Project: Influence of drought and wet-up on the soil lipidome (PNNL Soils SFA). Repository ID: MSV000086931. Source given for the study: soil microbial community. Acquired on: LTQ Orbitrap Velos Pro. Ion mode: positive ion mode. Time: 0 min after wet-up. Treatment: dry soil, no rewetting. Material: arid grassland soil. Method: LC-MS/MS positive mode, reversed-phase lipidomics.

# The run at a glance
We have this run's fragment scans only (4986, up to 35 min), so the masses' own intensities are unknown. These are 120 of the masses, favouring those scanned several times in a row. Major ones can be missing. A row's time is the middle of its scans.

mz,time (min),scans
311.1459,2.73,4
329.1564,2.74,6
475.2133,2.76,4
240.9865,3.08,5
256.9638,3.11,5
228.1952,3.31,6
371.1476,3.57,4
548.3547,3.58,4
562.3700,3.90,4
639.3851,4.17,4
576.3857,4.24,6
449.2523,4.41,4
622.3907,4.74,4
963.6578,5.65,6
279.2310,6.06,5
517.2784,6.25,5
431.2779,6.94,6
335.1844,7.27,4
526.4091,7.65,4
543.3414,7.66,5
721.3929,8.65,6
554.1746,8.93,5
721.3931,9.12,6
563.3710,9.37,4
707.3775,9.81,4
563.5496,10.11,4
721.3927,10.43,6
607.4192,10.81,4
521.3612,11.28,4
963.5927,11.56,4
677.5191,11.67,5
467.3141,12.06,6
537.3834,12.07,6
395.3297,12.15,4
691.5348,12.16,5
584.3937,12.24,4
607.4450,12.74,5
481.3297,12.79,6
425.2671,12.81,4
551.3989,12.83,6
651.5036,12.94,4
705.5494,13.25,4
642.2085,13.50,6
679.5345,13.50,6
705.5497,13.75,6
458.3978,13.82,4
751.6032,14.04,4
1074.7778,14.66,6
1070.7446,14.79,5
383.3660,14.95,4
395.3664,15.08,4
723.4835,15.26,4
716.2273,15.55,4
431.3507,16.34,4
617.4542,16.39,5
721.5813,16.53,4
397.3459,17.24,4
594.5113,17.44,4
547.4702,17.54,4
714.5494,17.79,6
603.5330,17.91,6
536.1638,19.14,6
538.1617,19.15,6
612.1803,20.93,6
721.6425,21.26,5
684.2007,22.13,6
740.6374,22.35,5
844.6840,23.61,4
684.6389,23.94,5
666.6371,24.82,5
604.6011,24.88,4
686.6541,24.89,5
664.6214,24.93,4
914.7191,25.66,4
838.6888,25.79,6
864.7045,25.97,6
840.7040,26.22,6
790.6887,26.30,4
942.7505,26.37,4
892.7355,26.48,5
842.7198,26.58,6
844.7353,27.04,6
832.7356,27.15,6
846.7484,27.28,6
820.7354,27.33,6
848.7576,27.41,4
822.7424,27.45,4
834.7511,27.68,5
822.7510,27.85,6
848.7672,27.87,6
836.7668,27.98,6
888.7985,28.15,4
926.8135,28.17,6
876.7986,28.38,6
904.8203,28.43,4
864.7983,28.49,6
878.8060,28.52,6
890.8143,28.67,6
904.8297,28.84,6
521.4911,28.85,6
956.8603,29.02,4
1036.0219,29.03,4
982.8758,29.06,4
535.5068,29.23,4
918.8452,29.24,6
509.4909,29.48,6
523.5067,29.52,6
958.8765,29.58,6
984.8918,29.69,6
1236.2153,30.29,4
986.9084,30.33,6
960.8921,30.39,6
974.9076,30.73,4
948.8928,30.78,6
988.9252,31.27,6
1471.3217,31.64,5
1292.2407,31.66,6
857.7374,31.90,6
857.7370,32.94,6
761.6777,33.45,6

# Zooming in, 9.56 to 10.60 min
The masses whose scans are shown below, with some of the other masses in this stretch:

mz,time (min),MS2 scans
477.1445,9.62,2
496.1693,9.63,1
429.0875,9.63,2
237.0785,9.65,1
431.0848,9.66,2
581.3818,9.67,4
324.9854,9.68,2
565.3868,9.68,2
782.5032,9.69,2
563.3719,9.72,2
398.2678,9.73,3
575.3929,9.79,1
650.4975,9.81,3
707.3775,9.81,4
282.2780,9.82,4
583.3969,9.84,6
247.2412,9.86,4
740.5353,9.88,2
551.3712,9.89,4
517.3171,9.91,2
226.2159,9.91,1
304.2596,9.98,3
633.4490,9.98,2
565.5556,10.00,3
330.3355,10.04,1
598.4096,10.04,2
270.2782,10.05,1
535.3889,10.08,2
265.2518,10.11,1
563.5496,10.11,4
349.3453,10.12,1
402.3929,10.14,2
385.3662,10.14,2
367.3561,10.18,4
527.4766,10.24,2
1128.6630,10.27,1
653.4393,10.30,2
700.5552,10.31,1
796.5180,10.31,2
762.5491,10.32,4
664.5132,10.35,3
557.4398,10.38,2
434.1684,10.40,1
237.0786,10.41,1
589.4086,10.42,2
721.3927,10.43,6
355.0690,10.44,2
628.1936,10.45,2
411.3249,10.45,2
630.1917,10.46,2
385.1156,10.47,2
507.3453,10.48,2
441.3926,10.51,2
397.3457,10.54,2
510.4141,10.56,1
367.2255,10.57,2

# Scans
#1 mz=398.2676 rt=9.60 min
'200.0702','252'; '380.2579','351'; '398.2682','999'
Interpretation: C25H36NO3+; most likely C25H35NO3 as [M+H]+. No structure assigned.
Annotated peaks: m/z 200.0702 C12H10NO2+; m/z 380.2579 C25H34NO2+; m/z 398.2682 C25H36NO3+ (precursor)

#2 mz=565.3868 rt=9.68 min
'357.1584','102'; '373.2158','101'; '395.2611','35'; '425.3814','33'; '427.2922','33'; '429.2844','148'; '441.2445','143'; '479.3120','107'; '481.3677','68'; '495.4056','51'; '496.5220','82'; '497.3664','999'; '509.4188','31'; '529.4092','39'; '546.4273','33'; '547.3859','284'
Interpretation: Best ion formula, uncertain: C36H53O5+. This scan alone may not settle the call.

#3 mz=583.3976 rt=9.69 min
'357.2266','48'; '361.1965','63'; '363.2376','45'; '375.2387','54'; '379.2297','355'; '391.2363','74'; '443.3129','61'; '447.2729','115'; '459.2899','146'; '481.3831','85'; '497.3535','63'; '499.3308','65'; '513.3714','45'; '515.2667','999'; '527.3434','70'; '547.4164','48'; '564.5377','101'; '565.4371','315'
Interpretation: Composition C36H55O6+; not identified further. This scan alone may not settle the call. Some main peaks are unassigned, so the spectrum may be mixed.

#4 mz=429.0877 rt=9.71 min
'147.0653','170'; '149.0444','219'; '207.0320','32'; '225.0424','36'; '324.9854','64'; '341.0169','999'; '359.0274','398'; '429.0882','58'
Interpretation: Reads as siloxane background ion.

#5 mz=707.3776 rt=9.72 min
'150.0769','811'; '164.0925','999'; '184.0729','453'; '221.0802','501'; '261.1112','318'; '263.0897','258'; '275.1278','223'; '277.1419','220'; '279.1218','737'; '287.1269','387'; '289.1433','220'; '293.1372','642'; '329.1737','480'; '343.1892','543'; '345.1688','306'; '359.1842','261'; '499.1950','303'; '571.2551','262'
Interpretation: By mass alone: 164.0925 C7H10N5+, 150.0769 C6H8N5+. Formula: undetermined. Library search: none.

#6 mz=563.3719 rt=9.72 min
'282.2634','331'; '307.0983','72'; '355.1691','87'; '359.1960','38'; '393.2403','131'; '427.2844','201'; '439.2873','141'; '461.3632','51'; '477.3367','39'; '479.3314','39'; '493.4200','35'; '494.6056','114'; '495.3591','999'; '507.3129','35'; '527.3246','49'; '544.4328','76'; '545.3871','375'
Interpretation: Best ion formula, uncertain: C36H51O5+. This ion alone may not settle the call.

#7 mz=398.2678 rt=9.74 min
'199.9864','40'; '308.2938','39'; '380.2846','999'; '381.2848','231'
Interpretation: Composition C25H36NO3+; not identified further. This scan alone may not settle the call. Some main peaks are unassigned, so the spectrum may be mixed.

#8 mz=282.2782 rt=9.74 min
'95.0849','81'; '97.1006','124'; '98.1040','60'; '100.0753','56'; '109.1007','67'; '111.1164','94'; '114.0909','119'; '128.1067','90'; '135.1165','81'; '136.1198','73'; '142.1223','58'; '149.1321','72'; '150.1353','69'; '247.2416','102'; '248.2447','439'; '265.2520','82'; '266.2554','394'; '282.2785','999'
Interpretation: Composition C18H36NO+; not identified further.
Annotated peaks: m/z 95.0849 C7H11+; m/z 97.1006 C7H13+; m/z 100.0753 C5H10NO+; m/z 109.1007 C8H13+; m/z 111.1164 C8H15+; m/z 114.0909 C6H12NO+; m/z 128.1067 C7H14NO+; m/z 135.1165 C10H15+; m/z 142.1223 C8H16NO+; m/z 149.1321 C11H17+; m/z 247.2416 C18H31+; m/z 265.2520 C18H33O+; m/z 282.2785 C18H36NO+ (precursor)

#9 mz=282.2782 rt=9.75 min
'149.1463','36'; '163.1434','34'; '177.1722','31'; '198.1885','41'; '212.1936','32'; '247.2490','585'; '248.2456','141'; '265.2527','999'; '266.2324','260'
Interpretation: Composition C18H36NO+; not identified further.
Annotated peaks: m/z 265.2527 C18H33O+

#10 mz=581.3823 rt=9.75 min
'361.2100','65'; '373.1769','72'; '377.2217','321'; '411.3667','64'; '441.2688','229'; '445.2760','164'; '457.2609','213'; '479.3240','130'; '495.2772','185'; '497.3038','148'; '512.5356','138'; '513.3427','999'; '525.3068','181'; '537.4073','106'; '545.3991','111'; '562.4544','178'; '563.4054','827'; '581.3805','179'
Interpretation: Best ion formula, uncertain: C36H53O6+. This scan alone may not settle the call. Some main peaks are unassigned, so the spectrum may be mixed.

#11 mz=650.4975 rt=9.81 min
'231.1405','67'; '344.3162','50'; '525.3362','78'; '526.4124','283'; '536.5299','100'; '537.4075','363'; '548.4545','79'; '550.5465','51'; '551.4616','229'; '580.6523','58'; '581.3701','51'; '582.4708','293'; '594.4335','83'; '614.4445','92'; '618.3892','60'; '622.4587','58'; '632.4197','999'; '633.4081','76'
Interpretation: Best ion formula, uncertain: C38H68NO7+. This scan alone may not settle the call.

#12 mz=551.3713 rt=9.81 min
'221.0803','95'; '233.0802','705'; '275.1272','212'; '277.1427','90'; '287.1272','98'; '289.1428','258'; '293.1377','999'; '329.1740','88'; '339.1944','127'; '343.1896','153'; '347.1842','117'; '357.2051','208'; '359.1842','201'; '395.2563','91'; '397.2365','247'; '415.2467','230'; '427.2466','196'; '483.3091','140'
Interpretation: Best ion formula, uncertain: C35H51O5+.
Annotated peaks: m/z 221.0803 C12H13O4+; m/z 233.0802 C13H13O4+; m/z 275.1272 C16H19O4+; m/z 277.1427 C16H21O4+; m/z 287.1272 C17H19O4+; m/z 289.1428 C17H21O4+; m/z 293.1377 C16H21O5+; m/z 329.1740 C20H25O4+; m/z 339.1944 C22H27O3+; m/z 343.1896 C21H27O4+; m/z 347.1842 C20H27O5+; m/z 357.2051 C22H29O4+; m/z 359.1842 C21H27O5+; m/z 395.2563 C26H35O3+; m/z 397.2365 C25H33O4+; m/z 415.2467 C25H35O5+; m/z 427.2466 C26H35O5+; m/z 483.3091 C30H43O5+

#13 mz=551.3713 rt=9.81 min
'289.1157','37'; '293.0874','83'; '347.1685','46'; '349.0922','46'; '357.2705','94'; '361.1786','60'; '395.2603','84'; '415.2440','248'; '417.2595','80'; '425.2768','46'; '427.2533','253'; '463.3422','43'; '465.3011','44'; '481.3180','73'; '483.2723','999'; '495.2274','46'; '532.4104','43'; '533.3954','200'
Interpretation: Best ion formula, uncertain: C35H51O5+. This scan alone may not settle the call. Some main peaks are unassigned, so the spectrum may be mixed.

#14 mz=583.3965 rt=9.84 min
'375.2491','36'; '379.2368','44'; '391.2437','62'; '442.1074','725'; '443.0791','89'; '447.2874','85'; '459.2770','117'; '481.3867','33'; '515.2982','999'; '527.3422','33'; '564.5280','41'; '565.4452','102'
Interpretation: Composition C36H55O6+; not identified further. This scan alone may not settle the call. Some main peaks are unassigned, so the spectrum may be mixed.

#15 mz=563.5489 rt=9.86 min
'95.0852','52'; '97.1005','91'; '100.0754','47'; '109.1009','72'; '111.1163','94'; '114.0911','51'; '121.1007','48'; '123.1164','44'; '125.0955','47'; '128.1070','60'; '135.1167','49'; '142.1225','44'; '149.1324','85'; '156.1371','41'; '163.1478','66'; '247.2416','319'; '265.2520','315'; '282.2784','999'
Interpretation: Composition C36H71N2O2+; not identified further. Likely class: Fatty Acyls.
Annotated peaks: m/z 95.0852 C7H11+; m/z 97.1005 C7H13+; m/z 100.0754 C5H10NO+; m/z 109.1009 C8H13+; m/z 111.1163 C8H15+; m/z 114.0911 C6H12NO+; m/z 121.1007 C9H13+; m/z 123.1164 C9H15+; m/z 125.0955 C8H13O+; m/z 128.1070 C7H14NO+; m/z 135.1167 C10H15+; m/z 142.1225 C8H16NO+; m/z 149.1324 C11H17+; m/z 156.1371 C9H18NO+; m/z 163.1478 C12H19+; m/z 247.2416 C18H31+; m/z 265.2520 C18H33O+; m/z 282.2784 C18H36NO+

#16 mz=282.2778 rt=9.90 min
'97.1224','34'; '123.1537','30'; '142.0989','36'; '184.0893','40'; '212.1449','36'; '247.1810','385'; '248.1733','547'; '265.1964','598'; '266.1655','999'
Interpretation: Best ion formula, uncertain: C18H36NO+. Some main peaks are unassigned, so the spectrum may be mixed.

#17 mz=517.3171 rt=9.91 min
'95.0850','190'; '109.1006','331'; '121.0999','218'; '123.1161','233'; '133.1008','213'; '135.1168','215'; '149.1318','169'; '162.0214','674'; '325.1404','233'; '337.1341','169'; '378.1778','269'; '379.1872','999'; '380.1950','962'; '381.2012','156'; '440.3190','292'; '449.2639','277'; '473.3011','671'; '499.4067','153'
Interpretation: By mass alone: 149.1318 C11H17+, 135.1168 C10H15+, 133.1008 C10H13+, 123.1161 C9H15+, 109.1006 C8H13+, 95.0850 C7H11+. Formula: undetermined. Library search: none.

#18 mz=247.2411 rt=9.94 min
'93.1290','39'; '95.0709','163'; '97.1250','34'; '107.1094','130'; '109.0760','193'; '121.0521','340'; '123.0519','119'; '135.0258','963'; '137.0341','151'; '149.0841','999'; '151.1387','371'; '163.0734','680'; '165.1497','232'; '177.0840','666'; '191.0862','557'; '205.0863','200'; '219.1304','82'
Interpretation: Composition C18H31+; not identified further. This scan alone may not settle the call. Some main peaks are unassigned, so the spectrum may be mixed.

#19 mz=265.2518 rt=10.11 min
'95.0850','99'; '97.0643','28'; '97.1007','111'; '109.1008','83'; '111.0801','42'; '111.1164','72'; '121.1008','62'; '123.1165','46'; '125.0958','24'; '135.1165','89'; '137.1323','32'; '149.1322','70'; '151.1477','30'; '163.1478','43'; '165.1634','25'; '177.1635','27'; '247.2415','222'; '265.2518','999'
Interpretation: Composition C18H33O+; not identified further. Likely class: Fatty Acyls.
Annotated peaks: m/z 95.0850 C7H11+; m/z 97.0643 C6H9O+; m/z 97.1007 C7H13+; m/z 109.1008 C8H13+; m/z 111.0801 C7H11O+; m/z 111.1164 C8H15+; m/z 121.1008 C9H13+; m/z 123.1165 C9H15+; m/z 125.0958 C8H13O+; m/z 135.1165 C10H15+; m/z 137.1323 C10H17+; m/z 149.1322 C11H17+; m/z 151.1477 C11H19+; m/z 163.1478 C12H19+; m/z 165.1634 C12H21+; m/z 177.1635 C13H21+; m/z 247.2415 C18H31+; m/z 265.2518 C18H33O+ (precursor)

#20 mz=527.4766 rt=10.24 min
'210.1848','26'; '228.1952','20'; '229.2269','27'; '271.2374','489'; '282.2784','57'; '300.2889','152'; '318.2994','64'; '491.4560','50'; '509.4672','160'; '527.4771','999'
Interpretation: C31H63N2O4+; most likely C31H62N2O4 as [M+H]+. No structure assigned.
Annotated peaks: m/z 210.1848 C13H24NO+; m/z 228.1952 C13H26NO2+; m/z 229.2269 C13H29N2O+; m/z 271.2374 C15H31N2O2+; m/z 282.2784 C18H36NO+; m/z 300.2889 C18H38NO2+; m/z 318.2994 C18H40NO3+; m/z 491.4560 C31H59N2O2+; m/z 509.4672 C31H61N2O3+; m/z 527.4771 C31H63N2O4+ (precursor)

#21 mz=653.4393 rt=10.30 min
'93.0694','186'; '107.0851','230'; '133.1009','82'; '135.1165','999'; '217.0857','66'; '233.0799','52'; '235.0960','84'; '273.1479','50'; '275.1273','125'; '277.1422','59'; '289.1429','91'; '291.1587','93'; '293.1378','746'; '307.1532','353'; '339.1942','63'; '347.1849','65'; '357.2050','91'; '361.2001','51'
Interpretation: Tentative formulas, best first: C40H61O7+ 0.72. The first would be C40H60O7 as [M+H]+. If C40H61O7+: peaks explained: 361.2001 C21H29O5+, 357.2050 C22H29O4+, 347.1849 C20H27O5+, 339.1942 C22H27O3+, 307.1532 C17H23O5+, 293.1378 C16H21O5+, 291.1587 C17H23O4+, 289.1429 C17H21O4+, 277.1422 C16H21O4+, 275.1273 C16H19O4+, 273.1479 C17H21O3+, 235.0960 C13H15O4+, 233.0799 C13H13O4+, 217.0857 C13H13O3+, 135.1165 C10H15+, 133.1009 C10H13+, 107.0851 C8H11+, 93.0694 C7H9+. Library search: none.

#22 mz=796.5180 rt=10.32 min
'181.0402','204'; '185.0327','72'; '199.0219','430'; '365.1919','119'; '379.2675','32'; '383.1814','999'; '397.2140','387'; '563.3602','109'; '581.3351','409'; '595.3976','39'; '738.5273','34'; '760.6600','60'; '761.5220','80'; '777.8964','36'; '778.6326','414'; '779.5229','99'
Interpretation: Composition C43H74NO12+; not identified further. This scan alone may not settle the call.

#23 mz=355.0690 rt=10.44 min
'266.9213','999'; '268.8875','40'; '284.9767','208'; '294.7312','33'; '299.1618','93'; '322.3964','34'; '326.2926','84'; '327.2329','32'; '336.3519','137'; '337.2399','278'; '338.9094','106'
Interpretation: Reads as siloxane background ion. This scan alone may not settle the call.

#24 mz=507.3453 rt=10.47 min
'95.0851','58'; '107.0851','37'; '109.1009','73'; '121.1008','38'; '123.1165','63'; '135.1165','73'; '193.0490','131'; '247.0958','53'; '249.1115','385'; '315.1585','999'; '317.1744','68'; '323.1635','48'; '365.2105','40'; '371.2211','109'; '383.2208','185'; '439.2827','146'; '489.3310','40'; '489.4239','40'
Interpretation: Losses from the precursor: C5H8 to 439.2827. Tentative formulas, best first: C33H47O4+ 0.89. If C33H47O4+: assigned ions: 439.2827 C28H39O4+, 383.2208 C24H31O4+, 371.2211 C23H31O4+, 365.2105 C24H29O3+, 323.1635 C21H23O3+, 317.1744 C19H25O4+, 315.1585 C19H23O4+, 249.1115 C14H17O4+, 247.0958 C14H15O4+, 193.0490 C10H9O4+, 135.1165 C10H15+, 123.1165 C9H15+, 109.1009 C8H13+, 95.0851 C7H11+. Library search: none.

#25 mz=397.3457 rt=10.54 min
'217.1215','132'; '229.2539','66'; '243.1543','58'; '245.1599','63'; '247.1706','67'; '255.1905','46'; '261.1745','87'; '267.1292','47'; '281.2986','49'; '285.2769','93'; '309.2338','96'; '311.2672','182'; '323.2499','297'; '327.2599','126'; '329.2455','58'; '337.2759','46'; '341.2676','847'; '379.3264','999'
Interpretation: Composition C28H45O+; not identified further. This scan alone may not settle the call. Some main peaks are unassigned, so the spectrum may be mixed.

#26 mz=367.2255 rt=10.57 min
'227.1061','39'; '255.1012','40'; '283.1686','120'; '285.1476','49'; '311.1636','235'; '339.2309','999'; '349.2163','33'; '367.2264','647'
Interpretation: Composition C24H31O3+; not identified further.
Annotated peaks: m/z 255.1012 C16H15O3+; m/z 283.1686 C19H23O2+; m/z 285.1476 C18H21O3+; m/z 311.1636 C20H23O3+; m/z 339.2309 C23H31O2+; m/z 367.2264 C24H31O3+ (precursor)

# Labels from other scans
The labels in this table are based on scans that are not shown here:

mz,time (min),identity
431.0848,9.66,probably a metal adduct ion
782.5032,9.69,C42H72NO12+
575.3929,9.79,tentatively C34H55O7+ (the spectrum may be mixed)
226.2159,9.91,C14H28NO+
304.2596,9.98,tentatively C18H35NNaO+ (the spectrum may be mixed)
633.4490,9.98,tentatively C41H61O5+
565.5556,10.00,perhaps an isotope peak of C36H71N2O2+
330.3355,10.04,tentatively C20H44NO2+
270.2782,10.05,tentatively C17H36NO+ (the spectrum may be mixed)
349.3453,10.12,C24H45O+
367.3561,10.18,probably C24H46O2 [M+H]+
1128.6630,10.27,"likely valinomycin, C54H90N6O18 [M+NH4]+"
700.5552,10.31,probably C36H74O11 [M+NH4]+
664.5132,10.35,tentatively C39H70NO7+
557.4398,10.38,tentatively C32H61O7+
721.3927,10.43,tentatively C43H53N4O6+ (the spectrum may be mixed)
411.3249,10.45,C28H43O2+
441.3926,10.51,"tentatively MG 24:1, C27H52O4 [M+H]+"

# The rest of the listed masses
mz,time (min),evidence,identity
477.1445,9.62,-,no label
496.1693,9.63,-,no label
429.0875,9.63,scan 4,probably a siloxane background ion
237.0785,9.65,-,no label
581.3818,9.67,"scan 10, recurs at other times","tentatively C36H53O6+ (the spectrum may be mixed) (perhaps background, or a peak's tail)"
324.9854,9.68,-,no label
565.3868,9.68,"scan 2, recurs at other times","tentatively C36H53O5+ (perhaps background, or a peak's tail)"
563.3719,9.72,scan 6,tentatively C36H51O5+
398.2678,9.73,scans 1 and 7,probably C25H35NO3 [M+H]+
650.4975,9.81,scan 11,tentatively C38H68NO7+
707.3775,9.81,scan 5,no label
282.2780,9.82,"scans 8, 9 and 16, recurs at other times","C18H36NO+ (perhaps background, or a peak's tail)"
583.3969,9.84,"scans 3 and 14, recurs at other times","probably C36H55O6+ (the spectrum may be mixed) (perhaps background, or a peak's tail)"
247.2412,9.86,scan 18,probably C18H31+ (the spectrum may be mixed)
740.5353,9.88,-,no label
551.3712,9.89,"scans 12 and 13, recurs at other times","tentatively C35H51O5+ (perhaps background, or a peak's tail)"
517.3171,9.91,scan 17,no label
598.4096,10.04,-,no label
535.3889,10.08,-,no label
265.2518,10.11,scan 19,C18H33O+
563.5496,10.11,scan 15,C36H71N2O2+
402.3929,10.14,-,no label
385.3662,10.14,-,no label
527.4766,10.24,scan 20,probably C31H62N2O4 [M+H]+
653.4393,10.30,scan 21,no label
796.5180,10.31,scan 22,probably C43H74NO12+
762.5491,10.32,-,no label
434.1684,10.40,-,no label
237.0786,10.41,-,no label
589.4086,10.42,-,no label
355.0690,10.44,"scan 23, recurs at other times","probably a siloxane background ion (perhaps background, or a peak's tail)"
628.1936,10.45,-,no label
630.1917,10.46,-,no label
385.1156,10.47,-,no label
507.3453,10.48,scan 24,no label
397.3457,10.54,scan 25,probably C28H45O+ (the spectrum may be mixed)
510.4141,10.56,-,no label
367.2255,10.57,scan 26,C24H31O3+